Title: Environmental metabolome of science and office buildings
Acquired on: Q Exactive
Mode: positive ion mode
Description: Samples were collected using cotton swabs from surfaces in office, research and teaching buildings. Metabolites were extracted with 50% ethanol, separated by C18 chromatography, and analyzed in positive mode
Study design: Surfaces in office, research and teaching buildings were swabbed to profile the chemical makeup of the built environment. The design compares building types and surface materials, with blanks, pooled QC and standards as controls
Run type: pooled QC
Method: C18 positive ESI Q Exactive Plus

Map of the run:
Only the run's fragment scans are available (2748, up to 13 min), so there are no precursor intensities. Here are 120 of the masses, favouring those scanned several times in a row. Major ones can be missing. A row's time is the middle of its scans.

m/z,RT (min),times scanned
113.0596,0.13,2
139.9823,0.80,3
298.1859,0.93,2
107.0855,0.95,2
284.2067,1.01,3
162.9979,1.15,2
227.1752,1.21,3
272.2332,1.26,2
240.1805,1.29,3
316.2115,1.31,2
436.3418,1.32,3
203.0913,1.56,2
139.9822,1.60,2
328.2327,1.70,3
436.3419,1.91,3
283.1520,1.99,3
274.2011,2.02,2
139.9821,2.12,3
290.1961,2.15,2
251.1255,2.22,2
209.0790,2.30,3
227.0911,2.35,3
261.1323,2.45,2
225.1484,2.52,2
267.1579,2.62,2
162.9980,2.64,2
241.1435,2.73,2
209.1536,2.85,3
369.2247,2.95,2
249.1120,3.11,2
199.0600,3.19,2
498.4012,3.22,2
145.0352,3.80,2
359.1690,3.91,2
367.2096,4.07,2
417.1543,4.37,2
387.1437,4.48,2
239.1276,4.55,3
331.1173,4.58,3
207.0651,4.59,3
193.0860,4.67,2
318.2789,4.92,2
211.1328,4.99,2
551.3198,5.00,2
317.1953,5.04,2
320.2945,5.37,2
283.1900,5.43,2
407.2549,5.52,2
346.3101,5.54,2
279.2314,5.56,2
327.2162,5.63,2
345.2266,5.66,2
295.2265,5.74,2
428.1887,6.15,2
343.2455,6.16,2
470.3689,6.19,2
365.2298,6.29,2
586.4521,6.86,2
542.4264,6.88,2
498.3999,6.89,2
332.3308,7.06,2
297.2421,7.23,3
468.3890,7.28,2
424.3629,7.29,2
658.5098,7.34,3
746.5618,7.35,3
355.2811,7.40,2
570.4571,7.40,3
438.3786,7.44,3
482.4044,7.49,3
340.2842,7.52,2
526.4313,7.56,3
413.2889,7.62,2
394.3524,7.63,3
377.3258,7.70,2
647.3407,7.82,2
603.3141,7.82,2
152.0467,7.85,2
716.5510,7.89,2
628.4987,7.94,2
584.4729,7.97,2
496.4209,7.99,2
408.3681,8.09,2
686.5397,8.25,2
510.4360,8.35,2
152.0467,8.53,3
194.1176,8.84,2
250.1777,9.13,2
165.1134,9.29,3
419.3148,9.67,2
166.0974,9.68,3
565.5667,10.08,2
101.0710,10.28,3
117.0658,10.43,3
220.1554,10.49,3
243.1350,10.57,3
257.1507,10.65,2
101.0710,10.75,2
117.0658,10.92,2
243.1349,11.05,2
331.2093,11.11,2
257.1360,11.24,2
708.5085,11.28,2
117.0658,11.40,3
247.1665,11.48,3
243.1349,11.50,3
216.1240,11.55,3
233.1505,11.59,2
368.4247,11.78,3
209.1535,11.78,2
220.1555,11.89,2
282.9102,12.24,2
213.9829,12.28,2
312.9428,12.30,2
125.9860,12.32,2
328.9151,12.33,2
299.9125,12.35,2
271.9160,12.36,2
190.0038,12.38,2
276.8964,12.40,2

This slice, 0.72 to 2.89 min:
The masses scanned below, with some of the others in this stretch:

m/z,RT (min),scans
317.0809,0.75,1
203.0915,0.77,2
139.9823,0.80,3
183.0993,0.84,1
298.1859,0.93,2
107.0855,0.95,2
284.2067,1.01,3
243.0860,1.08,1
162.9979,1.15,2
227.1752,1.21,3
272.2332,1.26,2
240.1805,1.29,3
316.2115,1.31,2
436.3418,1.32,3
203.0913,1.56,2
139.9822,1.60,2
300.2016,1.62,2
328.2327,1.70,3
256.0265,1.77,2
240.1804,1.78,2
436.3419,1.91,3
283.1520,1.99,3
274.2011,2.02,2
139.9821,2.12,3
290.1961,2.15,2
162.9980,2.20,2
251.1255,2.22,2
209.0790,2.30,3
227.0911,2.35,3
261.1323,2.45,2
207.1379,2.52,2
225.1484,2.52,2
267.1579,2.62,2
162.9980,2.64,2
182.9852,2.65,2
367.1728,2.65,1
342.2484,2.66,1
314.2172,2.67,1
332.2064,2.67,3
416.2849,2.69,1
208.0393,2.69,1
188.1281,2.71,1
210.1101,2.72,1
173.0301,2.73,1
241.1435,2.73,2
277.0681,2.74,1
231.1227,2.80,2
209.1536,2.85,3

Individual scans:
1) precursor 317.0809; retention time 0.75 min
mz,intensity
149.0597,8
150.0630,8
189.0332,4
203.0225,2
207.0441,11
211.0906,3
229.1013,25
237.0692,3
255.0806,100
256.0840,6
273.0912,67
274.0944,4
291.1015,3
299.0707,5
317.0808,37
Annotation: Level 4: C20H13O4+.
Annotated peaks: 317.0808: C20H13O4+ precursor; 299.0707: C20H11O3+; 273.0912: C19H13O2+; 255.0806: C19H11O+; 229.1013: C18H13+

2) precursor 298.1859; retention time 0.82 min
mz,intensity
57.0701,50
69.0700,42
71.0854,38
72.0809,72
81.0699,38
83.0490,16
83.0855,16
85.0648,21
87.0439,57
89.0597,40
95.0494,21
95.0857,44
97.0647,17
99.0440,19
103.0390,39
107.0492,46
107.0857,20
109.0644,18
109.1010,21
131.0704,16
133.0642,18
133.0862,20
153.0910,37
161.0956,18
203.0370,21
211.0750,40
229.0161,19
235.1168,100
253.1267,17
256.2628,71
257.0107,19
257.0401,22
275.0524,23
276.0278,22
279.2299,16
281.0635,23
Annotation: Best ion formula, uncertain: C12H28NO7+. A better scan would help confirm this.
Annotated peaks: 235.1168: C10H19O6+; 161.0956: C11H13O+; 153.0910: C9H13O2+; 133.0862: C6H13O3+; 133.0642: C9H9O+; 131.0704: C6H11O3+; 109.1010: C8H13+; 109.0644: C7H9O+; 107.0857: C8H11+; 107.0492: C7H7O+; 103.0390: C4H7O3+; 99.0440: C5H7O2+; 97.0647: C6H9O+; 95.0857: C7H11+; 95.0494: C6H7O+; 89.0597: C4H9O2+; 87.0439: C4H7O2+; 85.0648: C5H9O+; 83.0855: C6H11+; 83.0490: C5H7O+; 81.0699: C6H9+; 71.0854: C5H11+; 69.0700: C5H9+; 57.0701: C4H9+

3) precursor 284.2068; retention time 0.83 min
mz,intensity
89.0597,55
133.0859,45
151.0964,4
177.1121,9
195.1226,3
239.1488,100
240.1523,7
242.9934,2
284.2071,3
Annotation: Tentatively 3,6,9,12,15-Pentaoxaheptadecan-1-ol, CCOCCOCCOCCOCCOCCO (C12H26O6, [M+NH4]+). Likely class: Organooxygen compounds.
Annotated peaks: 284.2071: C12H30NO6+ precursor; 239.1488: C10H23O6+; 151.0964: C6H15O4+; 133.0859: C6H13O3+; 89.0597: C4H9O2+
Chance of each structure for C12H26O6 [M+NH4]+: 3,6,9,12,15-Pentaoxaheptadecan-1-ol, CCOCCOCCOCCOCCOCCO, p=0.55; none of these, p=0.45

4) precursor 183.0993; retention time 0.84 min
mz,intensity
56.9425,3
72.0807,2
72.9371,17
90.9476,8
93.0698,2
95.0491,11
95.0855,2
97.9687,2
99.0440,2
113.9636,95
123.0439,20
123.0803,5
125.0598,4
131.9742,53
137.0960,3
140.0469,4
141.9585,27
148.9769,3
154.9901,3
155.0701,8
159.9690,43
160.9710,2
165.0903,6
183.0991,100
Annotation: Best ion formula, uncertain: C6H11N6O+. A better scan would help confirm this. Some main peaks are unassigned, so the spectrum may be mixed.

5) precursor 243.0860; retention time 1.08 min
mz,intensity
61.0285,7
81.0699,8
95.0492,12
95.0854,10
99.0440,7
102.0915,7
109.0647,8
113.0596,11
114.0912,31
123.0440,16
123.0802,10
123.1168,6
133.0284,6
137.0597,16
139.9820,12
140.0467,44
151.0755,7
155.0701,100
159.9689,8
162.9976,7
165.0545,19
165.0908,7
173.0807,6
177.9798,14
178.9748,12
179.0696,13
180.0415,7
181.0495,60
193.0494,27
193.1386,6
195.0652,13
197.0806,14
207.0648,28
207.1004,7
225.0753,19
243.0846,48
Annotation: Ion C11H15O6+, likely [M+H]+ of C11H14O6; structure open.
Annotated peaks: 243.0846: C11H15O6+ precursor; 225.0753: C11H13O5+; 207.0648: C11H11O4+; 197.0806: C10H13O4+; 195.0652: C10H11O4+; 193.0494: C10H9O4+; 181.0495: C9H9O4+; 179.0696: C10H11O3+; 173.0807: C8H13O4+; 165.0908: C10H13O2+; 165.0545: C9H9O3+; 155.0701: C8H11O3+; 151.0755: C9H11O2+; 140.0467: C7H8O3+•; 137.0597: C8H9O2+; 133.0284: C8H5O2+; 123.0802: C8H11O+; 123.0440: C7H7O2+; 113.0596: C6H9O2+; 109.0647: C7H9O+; 99.0440: C5H7O2+; 95.0854: C7H11+; 95.0492: C6H7O+; 81.0699: C6H9+; 61.0285: C2H5O2+
Chance of each structure for C11H14O6 [M+H]+: 2,3-dihydroxy-1-(4-hydroxy-3,5-dimethoxyphenyl)propan-1-one, COc1cc(C(=O)C(O)CO)cc(OC)c1O, p=0.44; methyl 2-hydroxy-2-(4-hydroxy-3,5-dimethoxyphenyl)acetate, COC(=O)C(O)c1cc(OC)c(O)c(OC)c1, p=0.04; none of these, p=0.52

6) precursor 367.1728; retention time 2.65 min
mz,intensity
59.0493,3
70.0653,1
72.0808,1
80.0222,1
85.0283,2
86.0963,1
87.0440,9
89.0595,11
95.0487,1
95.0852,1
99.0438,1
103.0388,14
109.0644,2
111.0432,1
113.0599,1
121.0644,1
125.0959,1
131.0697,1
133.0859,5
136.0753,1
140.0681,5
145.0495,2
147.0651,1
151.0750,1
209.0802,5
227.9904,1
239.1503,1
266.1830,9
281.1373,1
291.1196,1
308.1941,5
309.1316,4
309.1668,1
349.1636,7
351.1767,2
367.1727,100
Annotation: Best ion formula, uncertain: C17H28NaO7+.
Annotated peaks: 367.1727: C17H28NaO7+ precursor; 309.1668: C15H26NaO5+; 309.1316: C14H22NaO6+; 291.1196: C14H20NaO5+; 281.1373: C15H21O5+; 209.0802: C11H13O4+; 151.0750: C9H11O2+; 147.0651: C6H11O4+; 145.0495: C6H9O4+; 133.0859: C6H13O3+; 131.0697: C6H11O3+; 125.0959: C8H13O+; 121.0644: C8H9O+; 113.0599: C6H9O2+; 111.0432: C6H7O2+; 109.0644: C7H9O+; 103.0388: C4H7O3+; 99.0438: C5H7O2+; 95.0852: C7H11+; 95.0487: C6H7O+; 89.0595: C4H9O2+; 87.0440: C4H7O2+; 85.0283: C4H5O2+; 59.0493: C3H7O+

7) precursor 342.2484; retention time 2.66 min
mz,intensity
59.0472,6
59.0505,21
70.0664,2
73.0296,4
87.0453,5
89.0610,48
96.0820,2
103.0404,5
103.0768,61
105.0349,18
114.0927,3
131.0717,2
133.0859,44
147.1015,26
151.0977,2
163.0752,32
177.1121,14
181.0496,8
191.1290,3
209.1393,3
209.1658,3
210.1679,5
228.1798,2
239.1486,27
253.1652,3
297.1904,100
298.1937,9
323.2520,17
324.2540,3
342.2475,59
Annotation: Ion C15H36NO7+, likely [M+NH4]+ of C15H32O7; structure open. A better scan would help confirm this.
Annotated peaks: 342.2475: C15H36NO7+ precursor; 297.1904: C13H29O7+; 239.1486: C10H23O6+; 177.1121: C8H17O4+; 163.0752: C10H11O2+; 147.1015: C7H15O3+; 133.0859: C6H13O3+

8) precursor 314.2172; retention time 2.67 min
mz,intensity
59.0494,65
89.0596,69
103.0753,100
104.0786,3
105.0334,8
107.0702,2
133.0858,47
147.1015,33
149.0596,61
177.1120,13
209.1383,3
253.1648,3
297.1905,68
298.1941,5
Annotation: Likely hexaethylene glycol monomethyl ether, COCCOCCOCCOCCOCCOCCO (C13H28O7, [M+NH4]+). Likely class: Organooxygen compounds.
Annotated peaks: 297.1905: C13H29O7+; 149.0596: C9H9O2+; 147.1015: C7H15O3+; 133.0858: C6H13O3+; 105.0334: C7H5O+; 103.0753: C5H11O2+; 89.0596: C4H9O2+; 59.0494: C3H7O+
Chance of each structure for C13H28O7 [M+NH4]+: hexaethylene glycol monomethyl ether, COCCOCCOCCOCCOCCOCCO, p=0.78; none of these, p=0.22

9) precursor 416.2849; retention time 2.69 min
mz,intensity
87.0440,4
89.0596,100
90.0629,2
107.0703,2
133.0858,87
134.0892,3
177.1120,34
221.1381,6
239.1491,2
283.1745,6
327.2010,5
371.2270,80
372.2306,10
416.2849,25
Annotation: Ion C18H42NO9+, likely [M+NH4]+ of C18H38O9; structure open. Likely class: Organooxygen compounds.
Annotated peaks: 416.2849: C18H42NO9+ precursor; 371.2270: C16H35O9+; 327.2010: C14H31O8+; 283.1745: C12H27O7+; 221.1381: C10H21O5+; 177.1120: C8H17O4+; 133.0858: C6H13O3+; 89.0596: C4H9O2+
Chance of each structure for C18H38O9 [M+NH4]+: 3,6,9,12,15,18,21,24-octaoxahexacosan-1-ol, CCOCCOCCOCCOCCOCCOCCOCCOCCO, p=0.41; none of these, p=0.59

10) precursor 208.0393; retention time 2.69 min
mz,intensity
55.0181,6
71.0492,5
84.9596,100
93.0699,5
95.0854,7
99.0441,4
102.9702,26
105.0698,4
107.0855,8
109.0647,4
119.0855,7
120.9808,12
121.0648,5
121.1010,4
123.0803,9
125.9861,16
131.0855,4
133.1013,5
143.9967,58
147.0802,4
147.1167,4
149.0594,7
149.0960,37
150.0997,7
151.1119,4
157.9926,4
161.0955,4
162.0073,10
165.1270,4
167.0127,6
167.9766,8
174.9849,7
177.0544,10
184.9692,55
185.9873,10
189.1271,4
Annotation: Small ions: 71.0492 C4H7O+, 55.0181 C3H3O+. Formula: undetermined. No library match.

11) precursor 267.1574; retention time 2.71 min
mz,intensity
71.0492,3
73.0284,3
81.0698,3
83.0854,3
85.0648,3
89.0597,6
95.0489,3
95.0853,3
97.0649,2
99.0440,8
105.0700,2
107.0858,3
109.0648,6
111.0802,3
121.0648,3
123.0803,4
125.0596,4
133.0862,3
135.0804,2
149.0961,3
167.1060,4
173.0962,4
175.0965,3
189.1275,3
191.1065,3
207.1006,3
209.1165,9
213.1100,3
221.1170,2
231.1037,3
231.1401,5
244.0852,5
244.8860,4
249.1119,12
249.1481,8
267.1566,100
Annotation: Best ion formula, uncertain: C13H24NaO4+. A better scan would help confirm this.
Annotated peaks: 267.1566: C13H24NaO4+ precursor; 213.1100: C9H18NaO4+; 189.1275: C13H17O+; 175.0965: C8H15O4+; 167.1060: C10H15O2+; 149.0961: C10H13O+; 135.0804: C9H11O+; 133.0862: C6H13O3+; 125.0596: C7H9O2+; 123.0803: C8H11O+; 121.0648: C8H9O+; 111.0802: C7H11O+; 109.0648: C7H9O+; 107.0858: C8H11+; 105.0700: C8H9+; 99.0440: C5H7O2+; 97.0649: C6H9O+; 95.0853: C7H11+; 95.0489: C6H7O+; 89.0597: C4H9O2+; 85.0648: C5H9O+; 83.0854: C6H11+; 81.0698: C6H9+; 73.0284: C3H5O2+; 71.0492: C4H7O+

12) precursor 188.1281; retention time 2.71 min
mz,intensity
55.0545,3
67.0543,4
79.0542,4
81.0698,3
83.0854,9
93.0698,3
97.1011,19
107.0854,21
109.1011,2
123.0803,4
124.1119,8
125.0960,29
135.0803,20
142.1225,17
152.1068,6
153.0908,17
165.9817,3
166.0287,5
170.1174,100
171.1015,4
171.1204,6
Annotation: Tentatively 9-amino-9-oxononanoic acid, NC(=O)CCCCCCCC(=O)O (C9H17NO3, [M+H]+). Likely class: Fatty Acyls.
Annotated peaks: 170.1174: C9H16NO2+; 153.0908: C9H13O2+; 152.1068: C9H14NO+; 142.1225: C8H16NO+; 135.0803: C9H11O+; 125.0960: C8H13O+; 124.1119: C8H14N+; 107.0854: C8H11+; 97.1011: C7H13+; 83.0854: C6H11+
Chance of each structure for C9H17NO3 [M+H]+: 9-amino-9-oxononanoic acid, NC(=O)CCCCCCCC(=O)O, p=0.52; 8-amino-7-oxononanoic acid, CC(N)C(=O)CCCCCC(=O)O, p=0.07; 8-amino-2-methyl-8-oxooctanoic acid, CC(CCCCCC(N)=O)C(=O)O, p=0.05; none of these, p=0.36

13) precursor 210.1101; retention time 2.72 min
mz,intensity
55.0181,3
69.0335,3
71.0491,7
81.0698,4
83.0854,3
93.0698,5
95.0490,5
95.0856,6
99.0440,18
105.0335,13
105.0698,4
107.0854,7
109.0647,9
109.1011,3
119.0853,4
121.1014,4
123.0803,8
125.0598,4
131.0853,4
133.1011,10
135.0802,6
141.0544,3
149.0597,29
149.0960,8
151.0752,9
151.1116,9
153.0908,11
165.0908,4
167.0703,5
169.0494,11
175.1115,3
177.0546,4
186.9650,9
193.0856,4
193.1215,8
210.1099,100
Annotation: Appears at about the same time as scan 12, and the two masses fit one molecule, C9H17NO3, as [M+H]+ there and [M+Na]+ here. The ion is then C9H17NNaO3+.
Annotated peaks: 210.1099: C9H17NNaO3+ precursor; 153.0908: C9H13O2+; 151.0752: C9H11O2+; 141.0544: C7H9O3+; 135.0802: C9H11O+; 125.0598: C7H9O2+; 123.0803: C8H11O+; 121.1014: C9H13+; 119.0853: C9H11+; 109.1011: C8H13+; 109.0647: C7H9O+; 107.0854: C8H11+; 105.0698: C8H9+; 105.0335: C7H5O+; 99.0440: C5H7O2+; 95.0856: C7H11+; 95.0490: C6H7O+; 93.0698: C7H9+; 83.0854: C6H11+; 81.0698: C6H9+; 71.0491: C4H7O+; 69.0335: C4H5O+; 55.0181: C3H3O+

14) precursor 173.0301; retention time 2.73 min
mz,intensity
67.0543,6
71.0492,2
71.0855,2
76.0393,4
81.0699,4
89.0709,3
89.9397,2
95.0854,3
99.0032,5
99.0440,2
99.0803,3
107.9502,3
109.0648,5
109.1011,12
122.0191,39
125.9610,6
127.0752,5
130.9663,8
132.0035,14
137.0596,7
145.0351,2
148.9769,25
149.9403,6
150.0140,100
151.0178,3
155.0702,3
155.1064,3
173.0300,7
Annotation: Formula: undetermined. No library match.

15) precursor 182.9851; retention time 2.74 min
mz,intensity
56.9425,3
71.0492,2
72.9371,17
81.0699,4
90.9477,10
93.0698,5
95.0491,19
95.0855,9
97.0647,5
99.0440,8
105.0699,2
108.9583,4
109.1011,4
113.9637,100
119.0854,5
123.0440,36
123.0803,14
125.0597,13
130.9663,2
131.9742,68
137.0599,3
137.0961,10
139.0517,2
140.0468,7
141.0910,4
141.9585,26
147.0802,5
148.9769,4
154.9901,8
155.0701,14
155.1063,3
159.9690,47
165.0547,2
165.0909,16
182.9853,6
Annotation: Likely iron adduct ion: FeC5H7N2O2+.

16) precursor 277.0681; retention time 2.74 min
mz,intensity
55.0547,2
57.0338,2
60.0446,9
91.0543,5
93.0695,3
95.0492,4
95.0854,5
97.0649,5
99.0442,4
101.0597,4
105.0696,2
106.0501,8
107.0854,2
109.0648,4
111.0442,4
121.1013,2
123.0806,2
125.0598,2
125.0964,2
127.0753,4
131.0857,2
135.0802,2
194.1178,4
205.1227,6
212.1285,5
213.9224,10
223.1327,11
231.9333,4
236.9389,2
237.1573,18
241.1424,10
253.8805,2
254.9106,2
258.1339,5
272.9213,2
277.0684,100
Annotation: Composition C12H14NaO6+; not identified further. Another ion of the same compound would help confirm this.

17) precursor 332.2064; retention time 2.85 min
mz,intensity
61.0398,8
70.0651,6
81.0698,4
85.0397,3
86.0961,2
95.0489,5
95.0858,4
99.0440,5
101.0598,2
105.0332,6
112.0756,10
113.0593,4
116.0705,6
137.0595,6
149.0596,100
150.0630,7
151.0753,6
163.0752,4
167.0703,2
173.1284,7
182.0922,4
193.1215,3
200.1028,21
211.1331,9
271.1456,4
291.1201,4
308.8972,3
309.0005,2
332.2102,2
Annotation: Best ion formula, uncertain: C16H30NO6+. A better scan would help confirm this.
Annotated peaks: 332.2102: C16H30NO6+ precursor; 211.1331: C12H19O3+; 151.0753: C9H11O2+; 149.0596: C9H9O2+; 137.0595: C8H9O2+; 105.0332: C7H5O+; 99.0440: C5H7O2+; 95.0489: C6H7O+

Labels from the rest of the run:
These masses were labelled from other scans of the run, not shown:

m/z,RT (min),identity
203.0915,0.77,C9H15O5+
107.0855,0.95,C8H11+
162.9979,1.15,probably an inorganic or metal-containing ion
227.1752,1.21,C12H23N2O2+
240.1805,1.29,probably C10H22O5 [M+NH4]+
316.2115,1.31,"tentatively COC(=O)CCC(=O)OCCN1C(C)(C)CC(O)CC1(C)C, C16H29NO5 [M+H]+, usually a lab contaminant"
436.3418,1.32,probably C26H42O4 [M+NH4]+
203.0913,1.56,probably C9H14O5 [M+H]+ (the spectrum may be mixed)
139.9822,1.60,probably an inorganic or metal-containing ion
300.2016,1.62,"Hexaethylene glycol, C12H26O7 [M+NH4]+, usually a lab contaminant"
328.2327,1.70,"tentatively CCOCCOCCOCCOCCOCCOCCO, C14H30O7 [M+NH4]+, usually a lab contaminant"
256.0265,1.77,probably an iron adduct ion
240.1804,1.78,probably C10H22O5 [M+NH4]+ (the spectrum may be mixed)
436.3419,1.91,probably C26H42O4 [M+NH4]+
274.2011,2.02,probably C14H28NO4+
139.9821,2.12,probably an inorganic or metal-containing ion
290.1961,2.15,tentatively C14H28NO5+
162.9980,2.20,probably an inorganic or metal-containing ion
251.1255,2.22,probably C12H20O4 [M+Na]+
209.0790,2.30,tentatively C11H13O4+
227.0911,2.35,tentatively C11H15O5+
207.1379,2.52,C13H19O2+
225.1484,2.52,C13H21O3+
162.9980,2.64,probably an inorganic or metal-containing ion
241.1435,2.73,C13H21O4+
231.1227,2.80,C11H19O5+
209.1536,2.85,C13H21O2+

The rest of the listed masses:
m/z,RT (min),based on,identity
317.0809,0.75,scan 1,C20H13O4+
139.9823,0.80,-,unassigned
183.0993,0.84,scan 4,tentatively C6H11N6O+ (the spectrum may be mixed)
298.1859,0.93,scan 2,tentatively C12H28NO7+
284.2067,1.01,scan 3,"tentatively 3,6,9,12,15-Pentaoxaheptadecan-1-ol, C12H26O6 [M+NH4]+, usually a lab contaminant"
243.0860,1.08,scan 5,probably C11H14O6 [M+H]+
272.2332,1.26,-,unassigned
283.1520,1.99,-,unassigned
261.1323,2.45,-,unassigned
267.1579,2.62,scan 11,tentatively C13H24NaO4+
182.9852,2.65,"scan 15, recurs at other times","probably an iron adduct ion (perhaps background, or a peak's tail)"
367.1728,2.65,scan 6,tentatively C17H28NaO7+
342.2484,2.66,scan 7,probably C15H32O7 [M+NH4]+
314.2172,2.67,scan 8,"likely hexaethylene glycol monomethyl ether, C13H28O7 [M+NH4]+, usually a lab contaminant"
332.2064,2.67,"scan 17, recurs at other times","tentatively C16H30NO6+ (perhaps background, or a peak's tail)"
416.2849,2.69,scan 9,"probably C18H38O9 [M+NH4]+, in a PEG-type series, so probably a contaminant"
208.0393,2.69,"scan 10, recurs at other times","unassigned (perhaps background, or a peak's tail)"
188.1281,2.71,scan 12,"tentatively 9-amino-9-oxononanoic acid, C9H17NO3 [M+H]+"
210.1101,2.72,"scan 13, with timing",probably [M+Na]+ of the molecule that gives 188.1281 (tentatively 9-amino-9-oxononanoic acid)
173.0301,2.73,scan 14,unassigned
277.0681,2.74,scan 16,probably C12H14NaO6+

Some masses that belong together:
- At 2.71 min, 2 masses probably come from one molecule, tentatively 9-amino-9-oxononanoic acid (C9H17NO3): 188.1281 [M+H]+ and 210.1101 [M+Na]+.